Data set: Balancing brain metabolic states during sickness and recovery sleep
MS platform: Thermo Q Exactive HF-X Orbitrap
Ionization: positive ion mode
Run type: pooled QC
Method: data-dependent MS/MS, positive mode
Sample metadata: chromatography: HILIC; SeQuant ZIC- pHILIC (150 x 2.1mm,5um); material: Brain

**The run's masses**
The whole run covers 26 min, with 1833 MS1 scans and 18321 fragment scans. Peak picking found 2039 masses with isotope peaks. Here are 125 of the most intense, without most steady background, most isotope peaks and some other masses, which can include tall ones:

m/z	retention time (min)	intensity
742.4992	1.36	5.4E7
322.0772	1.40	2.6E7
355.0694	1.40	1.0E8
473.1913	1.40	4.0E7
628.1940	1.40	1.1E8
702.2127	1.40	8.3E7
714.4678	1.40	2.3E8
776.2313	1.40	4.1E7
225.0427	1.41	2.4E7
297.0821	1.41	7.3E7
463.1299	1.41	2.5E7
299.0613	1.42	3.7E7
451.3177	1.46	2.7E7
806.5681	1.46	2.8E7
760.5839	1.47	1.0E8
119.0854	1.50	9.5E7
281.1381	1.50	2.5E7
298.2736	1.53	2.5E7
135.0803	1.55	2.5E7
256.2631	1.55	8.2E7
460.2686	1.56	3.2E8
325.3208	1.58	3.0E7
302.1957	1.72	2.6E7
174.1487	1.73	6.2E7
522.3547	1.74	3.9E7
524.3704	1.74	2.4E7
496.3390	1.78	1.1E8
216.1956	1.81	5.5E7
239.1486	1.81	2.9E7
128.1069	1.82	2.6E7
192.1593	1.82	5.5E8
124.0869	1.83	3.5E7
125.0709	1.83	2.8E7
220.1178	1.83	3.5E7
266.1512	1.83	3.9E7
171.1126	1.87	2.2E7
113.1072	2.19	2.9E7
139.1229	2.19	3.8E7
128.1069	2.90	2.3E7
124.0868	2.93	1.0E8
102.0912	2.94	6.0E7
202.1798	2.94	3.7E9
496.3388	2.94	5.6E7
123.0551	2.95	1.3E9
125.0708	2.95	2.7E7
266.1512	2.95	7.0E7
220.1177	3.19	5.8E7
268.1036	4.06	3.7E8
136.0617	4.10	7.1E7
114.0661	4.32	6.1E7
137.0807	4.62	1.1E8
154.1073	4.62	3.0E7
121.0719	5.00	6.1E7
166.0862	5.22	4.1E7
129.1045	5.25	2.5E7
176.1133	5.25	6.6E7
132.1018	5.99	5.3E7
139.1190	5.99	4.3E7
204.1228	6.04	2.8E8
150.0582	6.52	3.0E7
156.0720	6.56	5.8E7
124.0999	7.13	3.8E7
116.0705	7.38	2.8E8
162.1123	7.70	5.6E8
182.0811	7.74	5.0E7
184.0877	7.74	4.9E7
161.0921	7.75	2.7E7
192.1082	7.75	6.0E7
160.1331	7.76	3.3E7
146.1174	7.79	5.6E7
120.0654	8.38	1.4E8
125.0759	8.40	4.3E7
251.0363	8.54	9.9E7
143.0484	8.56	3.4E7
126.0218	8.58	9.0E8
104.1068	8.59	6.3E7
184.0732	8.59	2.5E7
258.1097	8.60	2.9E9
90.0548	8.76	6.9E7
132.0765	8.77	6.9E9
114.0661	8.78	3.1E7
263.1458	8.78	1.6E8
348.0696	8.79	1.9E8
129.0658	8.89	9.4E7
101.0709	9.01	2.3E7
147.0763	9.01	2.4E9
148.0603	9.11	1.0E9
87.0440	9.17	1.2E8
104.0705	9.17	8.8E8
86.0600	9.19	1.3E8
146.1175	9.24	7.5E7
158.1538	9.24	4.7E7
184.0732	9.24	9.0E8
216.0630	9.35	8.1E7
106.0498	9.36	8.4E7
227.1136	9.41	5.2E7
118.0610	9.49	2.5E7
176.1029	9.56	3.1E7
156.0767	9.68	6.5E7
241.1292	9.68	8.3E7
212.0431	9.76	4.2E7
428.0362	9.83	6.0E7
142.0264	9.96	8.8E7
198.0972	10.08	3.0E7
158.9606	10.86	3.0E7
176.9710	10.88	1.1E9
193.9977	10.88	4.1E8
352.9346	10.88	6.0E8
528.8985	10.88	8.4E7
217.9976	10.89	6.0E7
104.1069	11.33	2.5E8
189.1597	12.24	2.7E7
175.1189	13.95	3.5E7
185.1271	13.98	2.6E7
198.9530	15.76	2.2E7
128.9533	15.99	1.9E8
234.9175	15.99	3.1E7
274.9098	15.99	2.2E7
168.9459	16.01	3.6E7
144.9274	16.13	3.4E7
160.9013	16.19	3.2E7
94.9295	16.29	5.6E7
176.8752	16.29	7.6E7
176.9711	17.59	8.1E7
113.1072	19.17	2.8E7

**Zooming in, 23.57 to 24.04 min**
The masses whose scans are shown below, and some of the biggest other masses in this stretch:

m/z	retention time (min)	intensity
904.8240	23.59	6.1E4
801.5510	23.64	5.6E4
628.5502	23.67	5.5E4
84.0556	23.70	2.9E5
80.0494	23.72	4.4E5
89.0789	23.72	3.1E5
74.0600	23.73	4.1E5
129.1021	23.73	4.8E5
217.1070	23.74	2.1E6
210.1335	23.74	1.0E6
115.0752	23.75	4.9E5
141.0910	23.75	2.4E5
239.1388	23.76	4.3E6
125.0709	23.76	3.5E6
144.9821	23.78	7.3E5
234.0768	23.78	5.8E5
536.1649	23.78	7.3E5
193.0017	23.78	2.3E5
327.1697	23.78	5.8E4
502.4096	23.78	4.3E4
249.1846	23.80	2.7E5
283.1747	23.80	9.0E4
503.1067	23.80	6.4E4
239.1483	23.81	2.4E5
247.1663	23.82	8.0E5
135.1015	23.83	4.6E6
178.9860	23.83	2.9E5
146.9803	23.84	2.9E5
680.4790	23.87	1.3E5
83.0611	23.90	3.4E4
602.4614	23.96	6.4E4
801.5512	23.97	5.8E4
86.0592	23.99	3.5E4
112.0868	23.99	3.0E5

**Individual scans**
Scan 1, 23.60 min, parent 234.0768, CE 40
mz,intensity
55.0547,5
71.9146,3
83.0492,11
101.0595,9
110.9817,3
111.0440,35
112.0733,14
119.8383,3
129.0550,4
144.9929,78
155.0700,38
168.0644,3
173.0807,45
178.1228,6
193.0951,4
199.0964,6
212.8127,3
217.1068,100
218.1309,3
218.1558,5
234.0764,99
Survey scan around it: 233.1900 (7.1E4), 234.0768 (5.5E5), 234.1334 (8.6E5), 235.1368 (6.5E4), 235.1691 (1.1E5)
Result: Tentative composition C7H17NNaO4S+. The spectrum may be mixed.

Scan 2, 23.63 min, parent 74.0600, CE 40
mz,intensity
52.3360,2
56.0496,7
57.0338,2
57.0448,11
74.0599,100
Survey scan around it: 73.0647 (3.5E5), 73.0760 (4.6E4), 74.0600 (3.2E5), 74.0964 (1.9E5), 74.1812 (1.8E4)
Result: C3H8NO+; most likely C3H7NO as [M+H]+. No structure assigned.

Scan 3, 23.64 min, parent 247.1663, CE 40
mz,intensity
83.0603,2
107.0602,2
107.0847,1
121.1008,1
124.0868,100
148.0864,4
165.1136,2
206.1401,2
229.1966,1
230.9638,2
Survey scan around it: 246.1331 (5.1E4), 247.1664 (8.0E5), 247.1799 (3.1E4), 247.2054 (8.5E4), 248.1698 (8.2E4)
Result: Tentative composition C12H19N6+.
Annotated peaks: 148.0864 C8H10N3+ (loss of C4H9N3); 124.0868 C6H10N3+

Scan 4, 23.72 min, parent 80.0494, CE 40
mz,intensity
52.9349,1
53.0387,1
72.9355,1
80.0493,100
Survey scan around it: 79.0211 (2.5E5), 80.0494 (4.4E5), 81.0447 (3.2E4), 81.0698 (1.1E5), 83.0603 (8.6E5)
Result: Ion formula C5H6N+; adduct and structure open.

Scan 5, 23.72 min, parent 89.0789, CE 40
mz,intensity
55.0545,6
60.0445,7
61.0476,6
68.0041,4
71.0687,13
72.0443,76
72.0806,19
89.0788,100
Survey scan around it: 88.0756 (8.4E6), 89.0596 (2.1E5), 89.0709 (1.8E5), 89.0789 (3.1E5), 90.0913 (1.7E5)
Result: C4H10NO+; most likely C4H9NO as [M+H]+. No structure assigned. The selected precursor is its M+1 isotope peak. The spectrum may be mixed.

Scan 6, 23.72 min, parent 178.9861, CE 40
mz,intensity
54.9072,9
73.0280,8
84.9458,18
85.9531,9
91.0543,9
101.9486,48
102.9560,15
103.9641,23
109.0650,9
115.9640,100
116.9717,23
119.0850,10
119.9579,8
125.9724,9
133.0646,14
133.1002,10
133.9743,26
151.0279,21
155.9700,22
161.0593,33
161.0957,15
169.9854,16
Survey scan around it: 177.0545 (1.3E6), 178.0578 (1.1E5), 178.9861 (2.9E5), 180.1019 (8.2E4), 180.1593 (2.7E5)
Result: Likely inorganic or metal-containing ion.

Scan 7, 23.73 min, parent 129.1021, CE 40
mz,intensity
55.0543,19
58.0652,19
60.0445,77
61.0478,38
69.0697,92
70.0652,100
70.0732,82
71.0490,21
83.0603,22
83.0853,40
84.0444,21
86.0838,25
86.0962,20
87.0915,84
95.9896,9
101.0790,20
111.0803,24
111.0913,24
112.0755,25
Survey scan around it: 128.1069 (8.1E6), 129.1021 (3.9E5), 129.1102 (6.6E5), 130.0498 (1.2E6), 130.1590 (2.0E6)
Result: Precursor loses C2H2O to 87.0915. Ranked ion formulas (unconfirmed): C6H13N2O+ 0.95. The first would be C6H12N2O as [M+H]+. Under C6H13N2O+: assigned ions: 112.0755 C6H10NO+, 111.0913 C6H11N2+, 87.0915 C4H11N2+, 86.0962 C5H12N+, 84.0444 C4H6NO+, 83.0603 C4H7N2+, 71.0490 C4H7O+, 70.0652 C4H8N+, 69.0697 C5H9+, 60.0445 C2H6NO+, 58.0652 C3H8N+, 55.0543 C4H7+. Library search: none. The spectrum may be mixed.

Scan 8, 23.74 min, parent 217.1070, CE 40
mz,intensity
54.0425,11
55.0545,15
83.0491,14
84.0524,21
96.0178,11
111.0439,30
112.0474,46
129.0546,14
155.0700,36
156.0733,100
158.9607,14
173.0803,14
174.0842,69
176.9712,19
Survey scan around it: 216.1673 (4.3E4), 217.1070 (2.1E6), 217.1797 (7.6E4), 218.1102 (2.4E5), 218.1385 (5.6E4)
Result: Ion formula C10H17O5+; adduct and structure open. This ion alone may not settle the call. Some main peaks are unassigned, so the spectrum may be mixed.

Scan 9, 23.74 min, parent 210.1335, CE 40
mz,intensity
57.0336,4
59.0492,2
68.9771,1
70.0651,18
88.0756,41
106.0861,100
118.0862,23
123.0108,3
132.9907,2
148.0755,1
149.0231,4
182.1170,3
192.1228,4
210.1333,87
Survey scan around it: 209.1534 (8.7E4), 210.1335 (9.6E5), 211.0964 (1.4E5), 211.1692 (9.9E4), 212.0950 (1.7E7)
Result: [M+H]+ of C8H19NO5; probably bis-tris, OCCN(CCO)C(CO)(CO)CO or a near isomer. Class: Organonitrogen compounds.
Structure candidates for C8H19NO5 [M+H]+, most likely first: 0.44 bis-tris, OCCN(CCO)C(CO)(CO)CO; 0.56 none of these
Annotated peaks: 210.1333 C8H20NO5+ (precursor); 192.1228 C8H18NO4+ (loss of H2O); 118.0862 C5H12NO2+ (loss of C3H8O3); 106.0861 C4H12NO2+; 88.0756 C4H10NO+; 70.0651 C4H8N+

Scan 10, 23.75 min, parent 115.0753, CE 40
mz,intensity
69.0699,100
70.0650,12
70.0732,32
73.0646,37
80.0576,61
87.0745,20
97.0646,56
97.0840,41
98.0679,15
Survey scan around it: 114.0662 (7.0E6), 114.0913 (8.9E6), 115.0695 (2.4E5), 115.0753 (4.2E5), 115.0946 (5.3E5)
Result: Precursor loses H2O to 97.0646, C2H2O to 73.0646, CH2O2 to 69.0699. Small ions: 97.0646 C6H9O+, 73.0646 C4H9O+, 70.0650 C4H8N+, 69.0699 C5H9+. No formula scored well. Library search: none. The spectrum may be mixed.

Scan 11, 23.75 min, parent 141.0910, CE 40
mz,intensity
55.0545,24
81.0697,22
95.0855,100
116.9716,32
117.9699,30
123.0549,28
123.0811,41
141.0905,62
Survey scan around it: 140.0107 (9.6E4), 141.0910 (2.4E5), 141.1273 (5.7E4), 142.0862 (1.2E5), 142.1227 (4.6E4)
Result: C8H13O2+; most likely C8H12O2 as [M+H]+. No structure assigned.
Annotated peaks: 141.0905 C8H13O2+ (precursor); 123.0811 C8H11O+ (loss of H2O); 95.0855 C7H11+ (loss of CH2O2); 81.0697 C6H9+ (loss of C2H4O2); 55.0545 C4H7+ (loss of C4H6O2)

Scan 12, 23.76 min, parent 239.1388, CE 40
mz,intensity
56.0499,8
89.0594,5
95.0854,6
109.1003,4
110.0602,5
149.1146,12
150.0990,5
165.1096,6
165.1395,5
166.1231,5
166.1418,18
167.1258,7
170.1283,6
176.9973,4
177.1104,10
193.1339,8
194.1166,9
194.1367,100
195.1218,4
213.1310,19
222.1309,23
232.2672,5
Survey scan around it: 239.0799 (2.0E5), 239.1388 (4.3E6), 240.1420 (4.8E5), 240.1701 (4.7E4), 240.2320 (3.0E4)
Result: Tentative composition C12H19N2O3+. The call may need more than this one scan. Some main peaks are unassigned, so the spectrum may be mixed.

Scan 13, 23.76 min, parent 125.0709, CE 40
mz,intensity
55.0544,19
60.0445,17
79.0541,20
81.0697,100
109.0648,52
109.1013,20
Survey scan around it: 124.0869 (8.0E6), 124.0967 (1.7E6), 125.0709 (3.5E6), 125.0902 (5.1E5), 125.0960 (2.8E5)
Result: C6H9N2O+; most likely C6H8N2O as [M+H]+. No structure assigned.

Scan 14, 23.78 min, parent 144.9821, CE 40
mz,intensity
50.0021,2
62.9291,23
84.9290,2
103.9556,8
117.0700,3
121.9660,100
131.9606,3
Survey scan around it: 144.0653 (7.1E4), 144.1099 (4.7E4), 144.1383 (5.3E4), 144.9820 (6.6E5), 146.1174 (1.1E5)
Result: Likely inorganic or metal-containing ion.

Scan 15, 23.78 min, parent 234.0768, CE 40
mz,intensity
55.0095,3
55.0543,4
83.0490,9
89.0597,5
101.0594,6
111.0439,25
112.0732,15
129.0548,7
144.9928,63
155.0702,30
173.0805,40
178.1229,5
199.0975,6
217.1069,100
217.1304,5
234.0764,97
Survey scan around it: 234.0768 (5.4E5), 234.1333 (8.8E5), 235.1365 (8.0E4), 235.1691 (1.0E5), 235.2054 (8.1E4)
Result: Tentative composition C7H17NNaO4S+. The spectrum may be mixed.

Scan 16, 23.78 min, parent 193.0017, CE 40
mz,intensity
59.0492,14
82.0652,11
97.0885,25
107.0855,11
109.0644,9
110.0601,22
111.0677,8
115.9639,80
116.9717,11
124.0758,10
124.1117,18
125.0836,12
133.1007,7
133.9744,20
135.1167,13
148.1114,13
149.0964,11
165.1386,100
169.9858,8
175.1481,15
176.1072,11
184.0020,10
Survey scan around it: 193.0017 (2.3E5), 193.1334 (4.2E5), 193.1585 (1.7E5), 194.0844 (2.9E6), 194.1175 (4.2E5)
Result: No formula scored well. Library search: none. The spectrum may be mixed.

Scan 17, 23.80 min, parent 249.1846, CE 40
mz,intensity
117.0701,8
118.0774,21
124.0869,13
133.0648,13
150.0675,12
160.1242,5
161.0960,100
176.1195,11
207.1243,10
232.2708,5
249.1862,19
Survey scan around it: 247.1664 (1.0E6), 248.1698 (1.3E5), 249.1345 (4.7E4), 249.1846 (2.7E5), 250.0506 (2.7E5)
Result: C16H25O2+; most likely C16H24O2 as [M+H]+. No structure assigned. Class: Organooxygen compounds.
Annotated peaks: 249.1862 C16H25O2+ (precursor); 176.1195 C12H16O+•; 161.0960 C11H13O+ (loss of C5H12O); 150.0675 C9H10O2+•; 133.0648 C9H9O+; 118.0774 C9H10+•; 117.0701 C9H9+

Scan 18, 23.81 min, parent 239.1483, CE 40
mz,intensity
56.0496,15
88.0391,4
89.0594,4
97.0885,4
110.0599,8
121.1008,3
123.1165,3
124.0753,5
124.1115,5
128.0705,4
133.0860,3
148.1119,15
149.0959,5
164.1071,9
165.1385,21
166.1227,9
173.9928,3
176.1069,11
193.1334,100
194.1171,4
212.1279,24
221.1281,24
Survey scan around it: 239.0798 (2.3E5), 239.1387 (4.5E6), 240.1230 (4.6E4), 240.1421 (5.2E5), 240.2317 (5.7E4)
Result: Small ions: 166.1227 C10H16NO+, 165.1385 C10H17N2+, 164.1071 C10H14NO+, 124.1115 C8H14N+, 110.0599 C6H8NO+, 56.0496 C3H6N+. No formula scored well. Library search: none. The spectrum may be mixed.

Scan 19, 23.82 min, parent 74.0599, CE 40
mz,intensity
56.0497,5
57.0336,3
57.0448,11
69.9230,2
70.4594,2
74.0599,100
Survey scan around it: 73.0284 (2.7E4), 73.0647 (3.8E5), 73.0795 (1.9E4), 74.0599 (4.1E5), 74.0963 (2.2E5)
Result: C3H8NO+; most likely C3H7NO as [M+H]+. No structure assigned.

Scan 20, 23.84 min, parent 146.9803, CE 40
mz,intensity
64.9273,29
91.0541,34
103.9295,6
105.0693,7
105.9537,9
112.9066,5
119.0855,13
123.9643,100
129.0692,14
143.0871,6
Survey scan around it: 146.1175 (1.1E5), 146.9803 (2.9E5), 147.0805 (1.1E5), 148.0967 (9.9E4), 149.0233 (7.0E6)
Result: Likely inorganic or metal-containing ion. This scan alone may not settle the call. The spectrum may be mixed.

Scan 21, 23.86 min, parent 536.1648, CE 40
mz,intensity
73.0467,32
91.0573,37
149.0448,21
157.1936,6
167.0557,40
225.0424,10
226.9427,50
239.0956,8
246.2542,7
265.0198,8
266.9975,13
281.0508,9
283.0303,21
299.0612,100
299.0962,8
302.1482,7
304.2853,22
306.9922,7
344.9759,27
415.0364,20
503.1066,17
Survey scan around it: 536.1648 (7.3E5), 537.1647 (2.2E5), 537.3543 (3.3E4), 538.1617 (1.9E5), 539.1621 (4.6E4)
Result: Likely siloxane background ion.

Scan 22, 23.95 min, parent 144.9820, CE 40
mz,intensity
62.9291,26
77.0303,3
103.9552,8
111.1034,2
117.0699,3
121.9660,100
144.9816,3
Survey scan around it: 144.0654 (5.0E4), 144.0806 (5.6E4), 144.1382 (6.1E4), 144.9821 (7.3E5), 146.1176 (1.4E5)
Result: Likely inorganic or metal-containing ion.

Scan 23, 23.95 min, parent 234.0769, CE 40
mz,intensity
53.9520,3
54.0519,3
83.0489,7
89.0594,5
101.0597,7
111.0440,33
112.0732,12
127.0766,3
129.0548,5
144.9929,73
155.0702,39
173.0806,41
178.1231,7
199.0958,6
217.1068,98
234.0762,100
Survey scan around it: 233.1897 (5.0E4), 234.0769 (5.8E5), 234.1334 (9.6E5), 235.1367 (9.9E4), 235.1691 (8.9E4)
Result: Tentative composition C7H17NNaO4S+. The spectrum may be mixed.

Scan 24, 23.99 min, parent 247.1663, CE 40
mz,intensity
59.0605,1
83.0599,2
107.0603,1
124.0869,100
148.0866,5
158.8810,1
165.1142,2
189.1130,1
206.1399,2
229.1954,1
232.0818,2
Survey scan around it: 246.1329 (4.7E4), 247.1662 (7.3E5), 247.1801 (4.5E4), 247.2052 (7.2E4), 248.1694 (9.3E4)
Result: Tentative composition C12H19N6+.
Annotated peaks: 148.0866 C8H10N3+ (loss of C4H9N3); 124.0869 C6H10N3+

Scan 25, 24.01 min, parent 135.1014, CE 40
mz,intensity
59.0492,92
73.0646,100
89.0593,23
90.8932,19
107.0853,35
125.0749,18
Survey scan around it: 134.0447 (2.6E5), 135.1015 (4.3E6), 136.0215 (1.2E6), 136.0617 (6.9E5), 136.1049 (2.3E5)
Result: [M+H]+ of C6H14O3; a weak lead is 2-(2-Ethoxyethoxy)ethanol, CCOCCOCCO or something close to it. Class: Organooxygen compounds.
Structure candidates for C6H14O3 [M+H]+, most likely first: 0.44 2-(2-Ethoxyethoxy)ethanol, CCOCCOCCO; 0.56 none of these
Annotated peaks: 89.0593 C4H9O2+ (loss of C2H6O); 73.0646 C4H9O+ (loss of C2H6O2); 59.0492 C3H7O+ (loss of C3H8O2)

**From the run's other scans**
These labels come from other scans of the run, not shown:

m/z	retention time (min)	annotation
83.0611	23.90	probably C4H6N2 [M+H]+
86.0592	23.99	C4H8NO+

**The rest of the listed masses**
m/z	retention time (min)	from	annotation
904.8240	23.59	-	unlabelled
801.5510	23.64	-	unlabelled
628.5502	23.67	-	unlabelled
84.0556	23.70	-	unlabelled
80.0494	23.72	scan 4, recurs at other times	probably C5H6N+ (perhaps background, or a peak's tail)
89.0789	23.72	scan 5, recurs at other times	perhaps an isotope peak of C4H10NO+ (perhaps background, or a peak's tail)
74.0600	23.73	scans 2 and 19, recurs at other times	probably C3H7NO [M+H]+ (perhaps background, or a peak's tail)
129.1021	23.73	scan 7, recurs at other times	unlabelled (perhaps background, or a peak's tail)
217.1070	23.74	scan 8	probably C10H17O5+ (the spectrum may be mixed)
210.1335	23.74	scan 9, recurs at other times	likely bis-tris or an isomer, C8H19NO5 [M+H]+, usually a lab contaminant (perhaps background, or a peak's tail)
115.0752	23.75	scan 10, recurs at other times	unlabelled (perhaps background, or a peak's tail)
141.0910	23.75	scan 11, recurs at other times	probably C8H12O2 [M+H]+ (perhaps background, or a peak's tail)
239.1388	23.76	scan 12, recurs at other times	tentatively C12H19N2O3+ (the spectrum may be mixed) (perhaps background, or a peak's tail)
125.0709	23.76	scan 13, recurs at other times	probably C6H8N2O [M+H]+ (perhaps background, or a peak's tail)
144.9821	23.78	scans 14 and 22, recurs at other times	probably an inorganic or metal-containing ion (perhaps background, or a peak's tail)
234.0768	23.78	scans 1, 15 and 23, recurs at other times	tentatively C7H17NNaO4S+ (the spectrum may be mixed) (perhaps background, or a peak's tail)
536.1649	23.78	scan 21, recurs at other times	probably a siloxane background ion (perhaps background, or a peak's tail)
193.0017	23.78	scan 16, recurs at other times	unlabelled (perhaps background, or a peak's tail)
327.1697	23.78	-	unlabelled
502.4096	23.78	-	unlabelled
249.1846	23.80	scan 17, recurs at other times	probably C16H24O2 [M+H]+ (perhaps background, or a peak's tail)
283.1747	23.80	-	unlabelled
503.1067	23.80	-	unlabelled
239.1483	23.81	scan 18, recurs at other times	unlabelled (perhaps background, or a peak's tail)
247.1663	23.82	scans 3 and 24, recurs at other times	tentatively C12H19N6+ (perhaps background, or a peak's tail)
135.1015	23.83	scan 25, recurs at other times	tentatively 2-(2-Ethoxyethoxy)ethanol or an isomer, C6H14O3 [M+H]+, usually a lab contaminant (perhaps background, or a peak's tail)
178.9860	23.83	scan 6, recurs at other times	probably an inorganic or metal-containing ion (perhaps background, or a peak's tail)
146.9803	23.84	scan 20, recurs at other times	probably an inorganic or metal-containing ion (perhaps background, or a peak's tail)
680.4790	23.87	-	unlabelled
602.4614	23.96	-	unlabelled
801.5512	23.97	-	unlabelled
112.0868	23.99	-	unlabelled